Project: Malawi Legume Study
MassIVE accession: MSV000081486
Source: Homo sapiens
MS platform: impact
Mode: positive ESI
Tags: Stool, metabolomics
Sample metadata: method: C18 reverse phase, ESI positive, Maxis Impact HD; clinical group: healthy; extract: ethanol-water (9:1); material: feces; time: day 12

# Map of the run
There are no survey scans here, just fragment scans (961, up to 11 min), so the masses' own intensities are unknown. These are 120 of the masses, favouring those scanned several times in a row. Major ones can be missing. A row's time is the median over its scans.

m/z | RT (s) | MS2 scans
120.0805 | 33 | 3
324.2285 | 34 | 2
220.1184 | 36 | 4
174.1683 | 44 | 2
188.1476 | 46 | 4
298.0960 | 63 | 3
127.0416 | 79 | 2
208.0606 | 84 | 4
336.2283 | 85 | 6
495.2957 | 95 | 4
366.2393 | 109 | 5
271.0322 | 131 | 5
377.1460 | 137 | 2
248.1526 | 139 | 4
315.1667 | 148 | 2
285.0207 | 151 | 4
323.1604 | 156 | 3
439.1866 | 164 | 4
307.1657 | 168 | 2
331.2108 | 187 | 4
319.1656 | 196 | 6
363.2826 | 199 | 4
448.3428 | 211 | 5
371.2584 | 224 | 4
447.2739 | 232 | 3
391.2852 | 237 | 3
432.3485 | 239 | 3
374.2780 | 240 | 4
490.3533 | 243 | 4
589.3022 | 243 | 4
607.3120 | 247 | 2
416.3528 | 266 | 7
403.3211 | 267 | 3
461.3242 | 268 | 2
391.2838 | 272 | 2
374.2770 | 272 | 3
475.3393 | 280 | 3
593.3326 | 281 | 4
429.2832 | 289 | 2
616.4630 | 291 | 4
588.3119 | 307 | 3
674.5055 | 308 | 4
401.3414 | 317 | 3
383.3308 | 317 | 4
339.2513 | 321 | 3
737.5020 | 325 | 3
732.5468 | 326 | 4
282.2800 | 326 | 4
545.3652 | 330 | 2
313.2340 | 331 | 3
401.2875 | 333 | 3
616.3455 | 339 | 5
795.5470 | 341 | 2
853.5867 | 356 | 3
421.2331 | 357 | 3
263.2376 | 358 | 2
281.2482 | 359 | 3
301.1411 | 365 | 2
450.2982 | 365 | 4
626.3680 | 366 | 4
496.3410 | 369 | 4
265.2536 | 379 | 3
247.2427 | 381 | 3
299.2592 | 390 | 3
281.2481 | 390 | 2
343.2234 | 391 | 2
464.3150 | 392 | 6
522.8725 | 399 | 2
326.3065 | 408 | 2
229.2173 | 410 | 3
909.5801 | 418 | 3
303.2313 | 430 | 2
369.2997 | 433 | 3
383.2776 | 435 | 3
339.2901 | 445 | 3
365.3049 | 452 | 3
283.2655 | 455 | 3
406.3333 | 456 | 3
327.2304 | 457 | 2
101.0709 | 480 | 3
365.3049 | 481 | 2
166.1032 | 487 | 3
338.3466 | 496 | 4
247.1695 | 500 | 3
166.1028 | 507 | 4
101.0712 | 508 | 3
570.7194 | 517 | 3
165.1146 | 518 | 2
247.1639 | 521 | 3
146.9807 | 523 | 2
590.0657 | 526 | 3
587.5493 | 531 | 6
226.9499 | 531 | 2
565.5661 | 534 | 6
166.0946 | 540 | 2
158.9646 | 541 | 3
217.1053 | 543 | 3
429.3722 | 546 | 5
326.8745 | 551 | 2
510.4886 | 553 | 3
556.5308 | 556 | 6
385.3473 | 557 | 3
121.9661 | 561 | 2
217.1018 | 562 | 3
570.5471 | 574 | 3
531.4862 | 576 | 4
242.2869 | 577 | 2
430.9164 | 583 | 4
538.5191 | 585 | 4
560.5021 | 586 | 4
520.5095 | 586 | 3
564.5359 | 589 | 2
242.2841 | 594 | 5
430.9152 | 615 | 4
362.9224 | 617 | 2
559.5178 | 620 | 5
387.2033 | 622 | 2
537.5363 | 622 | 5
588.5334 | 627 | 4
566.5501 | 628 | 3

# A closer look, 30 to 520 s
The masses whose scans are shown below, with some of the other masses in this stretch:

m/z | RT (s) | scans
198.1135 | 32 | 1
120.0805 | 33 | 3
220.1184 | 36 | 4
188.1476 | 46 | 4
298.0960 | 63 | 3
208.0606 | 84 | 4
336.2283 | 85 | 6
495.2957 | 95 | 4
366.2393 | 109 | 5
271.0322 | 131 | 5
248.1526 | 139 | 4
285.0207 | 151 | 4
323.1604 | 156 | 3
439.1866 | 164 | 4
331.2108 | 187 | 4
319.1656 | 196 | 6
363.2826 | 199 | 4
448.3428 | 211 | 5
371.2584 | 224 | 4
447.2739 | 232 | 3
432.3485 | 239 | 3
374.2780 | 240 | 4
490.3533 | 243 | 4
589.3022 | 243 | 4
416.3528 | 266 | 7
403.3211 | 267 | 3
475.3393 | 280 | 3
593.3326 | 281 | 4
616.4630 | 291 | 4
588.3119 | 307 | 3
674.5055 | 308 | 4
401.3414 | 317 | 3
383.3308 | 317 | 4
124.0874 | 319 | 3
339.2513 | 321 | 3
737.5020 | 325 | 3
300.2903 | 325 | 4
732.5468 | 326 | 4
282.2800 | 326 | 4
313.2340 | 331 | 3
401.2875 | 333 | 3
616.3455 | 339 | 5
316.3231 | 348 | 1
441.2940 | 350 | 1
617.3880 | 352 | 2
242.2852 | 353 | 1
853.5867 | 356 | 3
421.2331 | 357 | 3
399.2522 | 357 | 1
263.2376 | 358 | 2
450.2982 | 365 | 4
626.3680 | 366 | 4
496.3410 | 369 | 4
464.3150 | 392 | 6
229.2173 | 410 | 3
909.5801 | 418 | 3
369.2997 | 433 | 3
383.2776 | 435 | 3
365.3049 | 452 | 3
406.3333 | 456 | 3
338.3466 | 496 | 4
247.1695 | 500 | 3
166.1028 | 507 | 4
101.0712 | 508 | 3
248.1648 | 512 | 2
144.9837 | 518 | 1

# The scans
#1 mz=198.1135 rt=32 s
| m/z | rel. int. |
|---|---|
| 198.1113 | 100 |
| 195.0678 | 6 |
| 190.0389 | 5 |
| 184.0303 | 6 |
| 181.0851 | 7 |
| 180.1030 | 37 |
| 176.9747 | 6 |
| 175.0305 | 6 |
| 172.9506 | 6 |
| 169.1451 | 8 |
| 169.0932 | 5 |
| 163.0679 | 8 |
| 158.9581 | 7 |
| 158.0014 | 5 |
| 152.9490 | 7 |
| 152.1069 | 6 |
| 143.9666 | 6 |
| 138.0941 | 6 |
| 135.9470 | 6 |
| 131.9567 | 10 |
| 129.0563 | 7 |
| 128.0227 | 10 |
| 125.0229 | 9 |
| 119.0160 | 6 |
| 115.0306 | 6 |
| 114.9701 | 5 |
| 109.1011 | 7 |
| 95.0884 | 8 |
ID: Assigned ions: 181.0851 C10H13O3+, 180.1030 C10H14NO2+, 125.0229 C6H5O3+, 109.1011 C8H13+. Ion C10H16NO3+, likely [M+H]+ of C10H15NO3; structure open.

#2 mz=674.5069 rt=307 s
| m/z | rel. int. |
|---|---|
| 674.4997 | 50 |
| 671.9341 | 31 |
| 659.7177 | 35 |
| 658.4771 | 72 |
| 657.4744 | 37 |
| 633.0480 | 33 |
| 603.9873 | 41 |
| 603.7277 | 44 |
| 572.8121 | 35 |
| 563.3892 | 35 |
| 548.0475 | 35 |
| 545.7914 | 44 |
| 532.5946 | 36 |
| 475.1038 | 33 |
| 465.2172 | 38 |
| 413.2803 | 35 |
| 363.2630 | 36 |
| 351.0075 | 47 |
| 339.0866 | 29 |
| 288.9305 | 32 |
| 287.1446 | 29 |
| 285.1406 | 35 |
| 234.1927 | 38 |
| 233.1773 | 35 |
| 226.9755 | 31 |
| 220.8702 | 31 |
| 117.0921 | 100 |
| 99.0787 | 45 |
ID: Ion formula probably C33H72NO12+. A better scan would help confirm this. Some main peaks are unassigned, so the spectrum may be mixed.

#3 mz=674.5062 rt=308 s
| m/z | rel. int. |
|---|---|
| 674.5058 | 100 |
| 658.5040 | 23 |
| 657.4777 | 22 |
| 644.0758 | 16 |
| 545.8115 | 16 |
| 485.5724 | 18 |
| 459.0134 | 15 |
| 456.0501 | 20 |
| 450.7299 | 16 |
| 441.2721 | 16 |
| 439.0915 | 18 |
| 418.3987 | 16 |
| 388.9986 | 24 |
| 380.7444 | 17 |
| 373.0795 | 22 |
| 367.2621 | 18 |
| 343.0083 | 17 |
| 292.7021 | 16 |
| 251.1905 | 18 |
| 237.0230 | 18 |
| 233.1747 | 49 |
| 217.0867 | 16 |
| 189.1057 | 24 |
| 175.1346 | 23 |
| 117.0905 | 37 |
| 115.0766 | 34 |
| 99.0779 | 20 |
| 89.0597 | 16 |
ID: Ion formula probably C33H72NO12+. A better scan would help confirm this.

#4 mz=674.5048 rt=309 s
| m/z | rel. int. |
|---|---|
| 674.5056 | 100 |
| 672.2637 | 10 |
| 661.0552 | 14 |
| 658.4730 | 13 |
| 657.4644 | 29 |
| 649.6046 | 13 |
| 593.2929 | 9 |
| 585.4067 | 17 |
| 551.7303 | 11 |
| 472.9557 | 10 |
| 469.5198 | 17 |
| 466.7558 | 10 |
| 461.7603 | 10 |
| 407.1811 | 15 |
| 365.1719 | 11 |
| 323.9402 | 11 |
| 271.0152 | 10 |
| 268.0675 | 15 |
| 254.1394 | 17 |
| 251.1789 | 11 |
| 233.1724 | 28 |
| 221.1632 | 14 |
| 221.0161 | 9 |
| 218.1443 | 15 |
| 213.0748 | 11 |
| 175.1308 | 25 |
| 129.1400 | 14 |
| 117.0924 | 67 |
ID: Ion formula probably C33H72NO12+. A better scan would help confirm this.

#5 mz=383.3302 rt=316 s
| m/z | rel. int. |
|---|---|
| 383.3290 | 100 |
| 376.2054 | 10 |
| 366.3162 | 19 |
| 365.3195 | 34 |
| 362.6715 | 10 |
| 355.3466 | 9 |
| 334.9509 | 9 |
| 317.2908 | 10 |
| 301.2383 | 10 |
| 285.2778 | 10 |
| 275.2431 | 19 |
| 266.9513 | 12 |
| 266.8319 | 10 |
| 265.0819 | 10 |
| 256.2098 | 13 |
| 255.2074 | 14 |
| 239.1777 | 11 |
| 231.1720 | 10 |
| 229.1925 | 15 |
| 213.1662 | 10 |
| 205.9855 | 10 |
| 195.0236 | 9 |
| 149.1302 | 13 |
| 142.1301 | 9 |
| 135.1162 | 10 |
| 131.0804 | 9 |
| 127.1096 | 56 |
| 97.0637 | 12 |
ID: Fragments: 365.3195 C27H41+, 239.1777 C18H23+, 97.0637 C6H9O+. Ion formula probably C27H43O+. Some main peaks are unassigned, so the spectrum may be mixed.

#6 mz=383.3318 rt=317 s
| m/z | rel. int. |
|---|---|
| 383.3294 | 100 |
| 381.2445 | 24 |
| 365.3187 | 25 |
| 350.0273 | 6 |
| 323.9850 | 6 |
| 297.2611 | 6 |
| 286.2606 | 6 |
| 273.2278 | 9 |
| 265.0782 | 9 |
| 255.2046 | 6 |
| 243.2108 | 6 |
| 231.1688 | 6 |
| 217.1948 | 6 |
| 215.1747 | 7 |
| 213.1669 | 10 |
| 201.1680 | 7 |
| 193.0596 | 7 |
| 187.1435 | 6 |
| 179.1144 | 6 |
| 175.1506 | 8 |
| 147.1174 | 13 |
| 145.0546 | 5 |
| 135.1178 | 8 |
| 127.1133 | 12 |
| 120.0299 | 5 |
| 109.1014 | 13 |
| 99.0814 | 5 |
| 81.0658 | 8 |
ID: Assigned ions: 365.3187 C27H41+, 147.1174 C11H15+, 135.1178 C10H15+, 109.1014 C8H13+. The ion is C27H43O+.

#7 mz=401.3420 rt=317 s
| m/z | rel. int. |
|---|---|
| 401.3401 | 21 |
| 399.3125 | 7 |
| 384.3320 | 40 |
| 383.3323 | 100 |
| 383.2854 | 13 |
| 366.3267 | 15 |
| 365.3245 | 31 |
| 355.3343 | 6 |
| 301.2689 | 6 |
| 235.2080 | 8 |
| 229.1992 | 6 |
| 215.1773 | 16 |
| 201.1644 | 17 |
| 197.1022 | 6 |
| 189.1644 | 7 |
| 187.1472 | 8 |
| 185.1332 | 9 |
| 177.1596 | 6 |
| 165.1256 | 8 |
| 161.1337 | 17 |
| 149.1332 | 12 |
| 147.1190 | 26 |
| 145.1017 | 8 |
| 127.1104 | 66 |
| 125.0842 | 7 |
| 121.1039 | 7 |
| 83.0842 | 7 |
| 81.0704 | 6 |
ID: The ion is C27H45O2+. A better scan would help confirm this.

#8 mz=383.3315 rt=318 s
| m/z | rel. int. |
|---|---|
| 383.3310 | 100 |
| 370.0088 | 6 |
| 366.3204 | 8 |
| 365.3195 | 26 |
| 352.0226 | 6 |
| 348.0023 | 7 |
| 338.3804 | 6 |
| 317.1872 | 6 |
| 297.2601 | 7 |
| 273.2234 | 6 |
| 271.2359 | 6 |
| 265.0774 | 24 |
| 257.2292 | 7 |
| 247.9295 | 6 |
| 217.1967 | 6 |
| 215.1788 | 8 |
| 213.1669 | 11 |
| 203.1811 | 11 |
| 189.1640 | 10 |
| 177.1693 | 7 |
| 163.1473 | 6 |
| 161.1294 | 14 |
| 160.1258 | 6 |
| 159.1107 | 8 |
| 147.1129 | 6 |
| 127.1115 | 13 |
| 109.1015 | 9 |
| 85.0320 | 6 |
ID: Assigned product ions: 365.3195 C27H41+, 203.1811 C15H23+, 127.1115 C8H15O+. The ion is C27H43O+.

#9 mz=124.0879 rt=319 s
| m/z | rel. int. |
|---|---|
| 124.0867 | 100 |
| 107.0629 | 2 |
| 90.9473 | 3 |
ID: Ion formula probably C6H10N3+. A better scan would help confirm this.

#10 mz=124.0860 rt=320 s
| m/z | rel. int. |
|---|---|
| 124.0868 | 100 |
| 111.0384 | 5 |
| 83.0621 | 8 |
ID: Ion formula probably C6H10N3+. A better scan would help confirm this.

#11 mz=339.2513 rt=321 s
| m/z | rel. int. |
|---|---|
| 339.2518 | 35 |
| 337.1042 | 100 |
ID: Ion formula probably C18H36NaO4+. A better scan would help confirm this. Some main peaks are unassigned, so the spectrum may be mixed.

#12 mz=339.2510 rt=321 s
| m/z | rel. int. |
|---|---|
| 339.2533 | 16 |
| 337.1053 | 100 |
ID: Ion formula probably C18H36NaO4+. A better scan would help confirm this. Some main peaks are unassigned, so the spectrum may be mixed.

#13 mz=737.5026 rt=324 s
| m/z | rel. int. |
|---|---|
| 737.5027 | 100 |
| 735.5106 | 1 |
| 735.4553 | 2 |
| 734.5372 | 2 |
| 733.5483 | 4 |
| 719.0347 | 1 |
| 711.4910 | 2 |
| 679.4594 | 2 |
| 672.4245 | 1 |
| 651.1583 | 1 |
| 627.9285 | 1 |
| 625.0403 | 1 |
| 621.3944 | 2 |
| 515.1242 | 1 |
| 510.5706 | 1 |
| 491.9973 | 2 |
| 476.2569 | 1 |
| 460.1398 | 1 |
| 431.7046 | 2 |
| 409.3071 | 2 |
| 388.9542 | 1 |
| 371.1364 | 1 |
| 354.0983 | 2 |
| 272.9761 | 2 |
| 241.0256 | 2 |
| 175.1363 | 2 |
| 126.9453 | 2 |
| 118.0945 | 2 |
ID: Ion formula probably C36H74NaO13+. Another ion of the same compound would help confirm this.

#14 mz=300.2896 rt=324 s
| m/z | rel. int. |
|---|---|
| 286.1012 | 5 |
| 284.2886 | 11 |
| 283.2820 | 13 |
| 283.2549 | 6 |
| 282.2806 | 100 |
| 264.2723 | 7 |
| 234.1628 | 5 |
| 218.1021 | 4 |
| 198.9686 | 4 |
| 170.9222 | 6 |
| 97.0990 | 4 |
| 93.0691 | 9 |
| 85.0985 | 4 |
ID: Fragment formulas: 282.2806 C18H36NO+, 93.0691 C7H9+. Ion C18H38NO2+, likely [M+H]+ of C18H37NO2; structure open.

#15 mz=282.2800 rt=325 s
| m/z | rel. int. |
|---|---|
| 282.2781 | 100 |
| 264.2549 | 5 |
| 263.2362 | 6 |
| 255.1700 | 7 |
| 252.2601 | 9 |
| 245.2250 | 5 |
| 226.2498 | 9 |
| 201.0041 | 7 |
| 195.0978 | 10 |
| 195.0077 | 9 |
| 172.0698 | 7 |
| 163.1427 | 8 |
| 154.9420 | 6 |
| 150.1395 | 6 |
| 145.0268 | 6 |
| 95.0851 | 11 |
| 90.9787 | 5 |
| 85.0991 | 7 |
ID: Ion formula probably C18H36NO+.

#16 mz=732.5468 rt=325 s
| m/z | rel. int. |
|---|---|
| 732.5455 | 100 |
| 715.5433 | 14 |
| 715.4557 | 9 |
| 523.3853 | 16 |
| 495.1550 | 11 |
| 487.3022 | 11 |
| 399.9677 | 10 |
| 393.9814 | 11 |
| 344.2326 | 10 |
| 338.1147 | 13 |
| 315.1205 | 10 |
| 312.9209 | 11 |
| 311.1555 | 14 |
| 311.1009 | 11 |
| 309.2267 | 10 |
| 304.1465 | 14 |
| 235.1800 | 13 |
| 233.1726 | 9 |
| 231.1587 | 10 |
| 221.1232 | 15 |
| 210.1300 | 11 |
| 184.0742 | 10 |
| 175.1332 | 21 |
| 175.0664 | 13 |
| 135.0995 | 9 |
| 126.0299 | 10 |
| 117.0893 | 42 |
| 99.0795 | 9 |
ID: Ion formula probably C36H78NO13+. A better scan would help confirm this.

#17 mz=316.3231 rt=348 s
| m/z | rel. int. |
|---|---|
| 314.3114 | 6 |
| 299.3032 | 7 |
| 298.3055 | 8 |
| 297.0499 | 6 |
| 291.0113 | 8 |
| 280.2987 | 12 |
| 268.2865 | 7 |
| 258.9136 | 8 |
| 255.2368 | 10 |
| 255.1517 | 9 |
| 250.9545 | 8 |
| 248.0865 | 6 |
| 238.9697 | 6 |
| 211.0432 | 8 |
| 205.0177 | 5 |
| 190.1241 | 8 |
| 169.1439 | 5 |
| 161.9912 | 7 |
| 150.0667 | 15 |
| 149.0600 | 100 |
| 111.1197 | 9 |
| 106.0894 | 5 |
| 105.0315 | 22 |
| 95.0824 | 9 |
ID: The ion is C19H42NO2+. A better scan would help confirm this.

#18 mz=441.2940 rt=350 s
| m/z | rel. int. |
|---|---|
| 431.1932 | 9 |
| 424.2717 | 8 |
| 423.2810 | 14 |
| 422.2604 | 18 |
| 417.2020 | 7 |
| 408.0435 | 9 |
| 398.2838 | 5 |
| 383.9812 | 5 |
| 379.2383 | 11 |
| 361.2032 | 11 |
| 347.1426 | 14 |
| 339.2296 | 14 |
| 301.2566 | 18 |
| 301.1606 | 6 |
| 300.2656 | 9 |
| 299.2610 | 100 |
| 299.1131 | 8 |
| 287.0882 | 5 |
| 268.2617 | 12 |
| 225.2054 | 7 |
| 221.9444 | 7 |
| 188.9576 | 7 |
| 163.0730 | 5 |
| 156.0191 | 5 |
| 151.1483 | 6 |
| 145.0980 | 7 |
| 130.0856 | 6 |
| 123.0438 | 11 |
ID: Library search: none. Ranked ion formulas (unconfirmed): C23H41N2O6+ 0.11. Mass differences fit H2O to 423.2810. Small ions: 151.1483 C11H19+.

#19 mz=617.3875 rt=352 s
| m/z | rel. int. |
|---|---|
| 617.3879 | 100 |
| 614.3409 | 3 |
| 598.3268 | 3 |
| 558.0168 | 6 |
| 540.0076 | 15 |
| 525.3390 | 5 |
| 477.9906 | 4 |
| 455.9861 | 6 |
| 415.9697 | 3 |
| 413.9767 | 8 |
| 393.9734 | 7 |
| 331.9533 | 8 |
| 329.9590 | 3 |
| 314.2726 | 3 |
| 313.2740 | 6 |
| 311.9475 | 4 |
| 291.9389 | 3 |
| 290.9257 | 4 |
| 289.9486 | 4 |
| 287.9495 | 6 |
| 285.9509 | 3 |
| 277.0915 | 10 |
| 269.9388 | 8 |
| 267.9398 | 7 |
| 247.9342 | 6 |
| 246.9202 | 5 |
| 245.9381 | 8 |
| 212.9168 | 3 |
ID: Ion formula probably C30H58NaO11+. This spectrum alone may not be enough to confirm it.

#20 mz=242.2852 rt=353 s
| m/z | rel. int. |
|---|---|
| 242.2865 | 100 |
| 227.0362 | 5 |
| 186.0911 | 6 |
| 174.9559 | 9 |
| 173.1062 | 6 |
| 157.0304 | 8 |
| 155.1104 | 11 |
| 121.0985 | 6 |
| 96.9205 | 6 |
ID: Ion formula probably C16H36N+.

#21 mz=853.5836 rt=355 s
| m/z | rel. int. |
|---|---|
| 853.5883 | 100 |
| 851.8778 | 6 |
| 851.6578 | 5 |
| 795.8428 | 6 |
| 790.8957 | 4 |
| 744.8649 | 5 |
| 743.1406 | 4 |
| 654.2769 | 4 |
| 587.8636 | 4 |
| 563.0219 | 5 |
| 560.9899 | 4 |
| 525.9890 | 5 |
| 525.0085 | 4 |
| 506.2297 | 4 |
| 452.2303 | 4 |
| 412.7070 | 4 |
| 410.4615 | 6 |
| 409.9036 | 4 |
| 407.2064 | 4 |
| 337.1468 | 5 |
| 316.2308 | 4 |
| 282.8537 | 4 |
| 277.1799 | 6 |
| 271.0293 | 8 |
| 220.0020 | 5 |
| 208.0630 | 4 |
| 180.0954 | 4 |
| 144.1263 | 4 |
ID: The ion is C42H86NaO15+. Another ion of the same compound would help confirm this.

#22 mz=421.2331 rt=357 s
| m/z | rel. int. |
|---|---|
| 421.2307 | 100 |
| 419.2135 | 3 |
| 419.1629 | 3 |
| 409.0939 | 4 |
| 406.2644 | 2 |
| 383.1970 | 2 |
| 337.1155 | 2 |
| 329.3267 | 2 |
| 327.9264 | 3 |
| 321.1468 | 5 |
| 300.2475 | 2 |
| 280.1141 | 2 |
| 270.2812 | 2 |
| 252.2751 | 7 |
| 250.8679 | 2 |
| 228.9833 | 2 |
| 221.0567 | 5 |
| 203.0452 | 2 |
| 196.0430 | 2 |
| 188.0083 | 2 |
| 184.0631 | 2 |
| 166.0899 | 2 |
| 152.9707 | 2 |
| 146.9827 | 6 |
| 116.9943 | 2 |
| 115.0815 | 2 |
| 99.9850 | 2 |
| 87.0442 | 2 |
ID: Assigned ions: 146.9827 C2H5NaO4P+, 87.0442 C4H7O2+. Ion formula probably C18H39NaO7P+.

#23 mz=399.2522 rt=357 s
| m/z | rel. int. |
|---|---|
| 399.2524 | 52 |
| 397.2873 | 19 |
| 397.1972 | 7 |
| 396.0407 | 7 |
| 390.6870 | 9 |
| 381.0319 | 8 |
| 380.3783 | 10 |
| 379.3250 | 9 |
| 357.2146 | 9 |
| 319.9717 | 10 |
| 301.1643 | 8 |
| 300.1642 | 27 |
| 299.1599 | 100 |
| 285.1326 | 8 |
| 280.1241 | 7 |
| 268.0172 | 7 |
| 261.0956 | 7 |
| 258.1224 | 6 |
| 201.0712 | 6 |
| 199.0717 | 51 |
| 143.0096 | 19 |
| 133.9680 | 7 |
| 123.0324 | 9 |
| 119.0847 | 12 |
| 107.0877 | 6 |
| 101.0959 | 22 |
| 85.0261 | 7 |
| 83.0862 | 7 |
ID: Assigned product ions: 299.1599 C12H28O6P+, 199.0717 C6H16O5P+, 101.0959 C6H13O+. [M+H]+ of C18H39O7P; probably Tri(butoxyethyl)phosphate, CCCCOCCOP(=O)(OCCOCCCC)OCCOCCCC or a near isomer. Likely class: Organic phosphoric acids and derivatives.
Ranked candidates for C18H39O7P [M+H]+:
Tri(butoxyethyl)phosphate, CCCCOCCOP(=O)(OCCOCCCC)OCCOCCCC: 0.69
tris[1-(2-methylpropoxy)ethyl] phosphate, CC(C)COC(C)OP(=O)(OC(C)OCC(C)C)OC(C)OCC(C)C: 0.07
none of these: 0.24

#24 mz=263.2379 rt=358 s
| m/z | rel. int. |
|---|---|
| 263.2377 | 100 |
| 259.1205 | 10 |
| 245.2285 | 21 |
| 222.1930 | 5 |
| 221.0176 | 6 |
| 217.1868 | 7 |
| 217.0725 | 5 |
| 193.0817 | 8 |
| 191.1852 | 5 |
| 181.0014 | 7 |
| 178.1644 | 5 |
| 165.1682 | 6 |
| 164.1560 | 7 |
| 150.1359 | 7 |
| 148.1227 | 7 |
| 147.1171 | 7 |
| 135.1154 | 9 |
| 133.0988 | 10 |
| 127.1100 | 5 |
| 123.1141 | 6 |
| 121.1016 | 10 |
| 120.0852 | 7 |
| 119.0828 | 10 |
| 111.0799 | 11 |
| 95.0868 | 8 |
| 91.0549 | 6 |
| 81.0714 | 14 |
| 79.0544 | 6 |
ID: Peaks explained: 245.2285 C18H29+, 121.1016 C9H13+, 111.0799 C7H11O+. The ion is C18H31O+.

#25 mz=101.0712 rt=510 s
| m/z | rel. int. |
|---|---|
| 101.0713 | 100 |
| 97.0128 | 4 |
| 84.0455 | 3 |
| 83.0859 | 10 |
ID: The ion is C4H9N2O+. A better scan would help confirm this.

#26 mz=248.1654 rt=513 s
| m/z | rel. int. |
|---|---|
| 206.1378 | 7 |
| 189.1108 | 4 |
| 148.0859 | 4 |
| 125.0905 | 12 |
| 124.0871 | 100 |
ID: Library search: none. Ranked ion formulas (unconfirmed): C15H22NO2+ 0.20.

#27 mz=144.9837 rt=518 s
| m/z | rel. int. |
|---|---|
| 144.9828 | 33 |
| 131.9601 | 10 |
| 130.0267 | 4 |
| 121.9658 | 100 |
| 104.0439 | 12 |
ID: Ion formula probably C5H2N2NaS+. A better scan would help confirm this. Some main peaks are unassigned, so the spectrum may be mixed.

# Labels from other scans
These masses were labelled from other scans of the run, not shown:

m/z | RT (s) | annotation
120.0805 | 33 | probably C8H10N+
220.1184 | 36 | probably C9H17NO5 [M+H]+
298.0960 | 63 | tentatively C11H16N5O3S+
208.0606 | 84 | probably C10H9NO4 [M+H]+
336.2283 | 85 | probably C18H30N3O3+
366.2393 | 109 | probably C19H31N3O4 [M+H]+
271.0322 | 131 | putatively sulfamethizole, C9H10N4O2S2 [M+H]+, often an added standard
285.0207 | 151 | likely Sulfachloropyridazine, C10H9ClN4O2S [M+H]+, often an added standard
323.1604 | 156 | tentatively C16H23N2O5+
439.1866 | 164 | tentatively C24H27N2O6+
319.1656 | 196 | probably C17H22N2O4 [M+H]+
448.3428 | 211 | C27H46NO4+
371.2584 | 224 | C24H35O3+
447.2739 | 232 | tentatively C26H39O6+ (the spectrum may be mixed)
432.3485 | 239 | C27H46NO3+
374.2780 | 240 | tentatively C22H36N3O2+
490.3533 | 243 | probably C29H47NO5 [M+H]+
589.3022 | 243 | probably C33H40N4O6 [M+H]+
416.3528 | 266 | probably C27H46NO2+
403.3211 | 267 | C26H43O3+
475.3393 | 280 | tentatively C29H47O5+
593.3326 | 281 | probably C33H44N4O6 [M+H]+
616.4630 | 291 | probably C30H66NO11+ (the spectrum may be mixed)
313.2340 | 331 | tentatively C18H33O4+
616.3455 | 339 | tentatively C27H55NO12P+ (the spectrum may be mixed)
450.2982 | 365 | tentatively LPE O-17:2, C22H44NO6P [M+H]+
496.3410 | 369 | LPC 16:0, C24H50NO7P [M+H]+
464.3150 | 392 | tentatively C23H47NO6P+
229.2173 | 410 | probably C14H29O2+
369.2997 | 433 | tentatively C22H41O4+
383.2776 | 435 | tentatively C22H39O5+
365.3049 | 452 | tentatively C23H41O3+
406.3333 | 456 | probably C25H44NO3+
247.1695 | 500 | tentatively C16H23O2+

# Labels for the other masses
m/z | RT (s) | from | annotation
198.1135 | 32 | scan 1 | probably C10H15NO3 [M+H]+
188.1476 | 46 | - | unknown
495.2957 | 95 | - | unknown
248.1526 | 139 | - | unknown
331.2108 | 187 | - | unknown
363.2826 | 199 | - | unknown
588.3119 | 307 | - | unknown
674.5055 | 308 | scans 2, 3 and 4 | tentatively C33H72NO12+ (the spectrum may be mixed)
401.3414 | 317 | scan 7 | probably C27H45O2+
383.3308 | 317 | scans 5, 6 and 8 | tentatively C27H43O+ (the spectrum may be mixed)
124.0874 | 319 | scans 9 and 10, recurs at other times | tentatively C6H10N3+ (perhaps background, or a peak's tail)
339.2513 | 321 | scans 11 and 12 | tentatively C18H36NaO4+ (the spectrum may be mixed)
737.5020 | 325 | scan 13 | tentatively C36H74NaO13+
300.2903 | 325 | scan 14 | probably C18H37NO2 [M+H]+
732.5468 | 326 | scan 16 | tentatively C36H78NO13+
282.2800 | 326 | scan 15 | tentatively C18H36NO+
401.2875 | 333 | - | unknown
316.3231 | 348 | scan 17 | probably C19H42NO2+
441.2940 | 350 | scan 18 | unknown
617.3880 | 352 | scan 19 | tentatively C30H58NaO11+
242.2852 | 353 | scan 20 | tentatively C16H36N+
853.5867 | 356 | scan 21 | probably C42H86NaO15+
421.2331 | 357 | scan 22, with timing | probably [M+Na]+ of the molecule that gives 399.2522 (likely Tri(butoxyethyl)phosphate or an isomer), usually a lab contaminant
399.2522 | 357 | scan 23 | likely Tri(butoxyethyl)phosphate or an isomer, C18H39O7P [M+H]+, usually a lab contaminant
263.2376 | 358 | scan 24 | probably C18H31O+
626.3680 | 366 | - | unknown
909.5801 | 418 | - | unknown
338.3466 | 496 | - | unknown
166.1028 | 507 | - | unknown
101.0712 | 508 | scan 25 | probably C4H9N2O+
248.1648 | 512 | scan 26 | unknown
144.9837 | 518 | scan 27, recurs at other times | tentatively C5H2N2NaS+ (the spectrum may be mixed) (perhaps background, or a peak's tail)

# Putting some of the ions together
- At 357 s, 2 masses probably come from one molecule, likely Tri(butoxyethyl)phosphate or an isomer (C18H39O7P), usually a lab contaminant: 399.2522 [M+H]+ and 421.2331 [M+Na]+.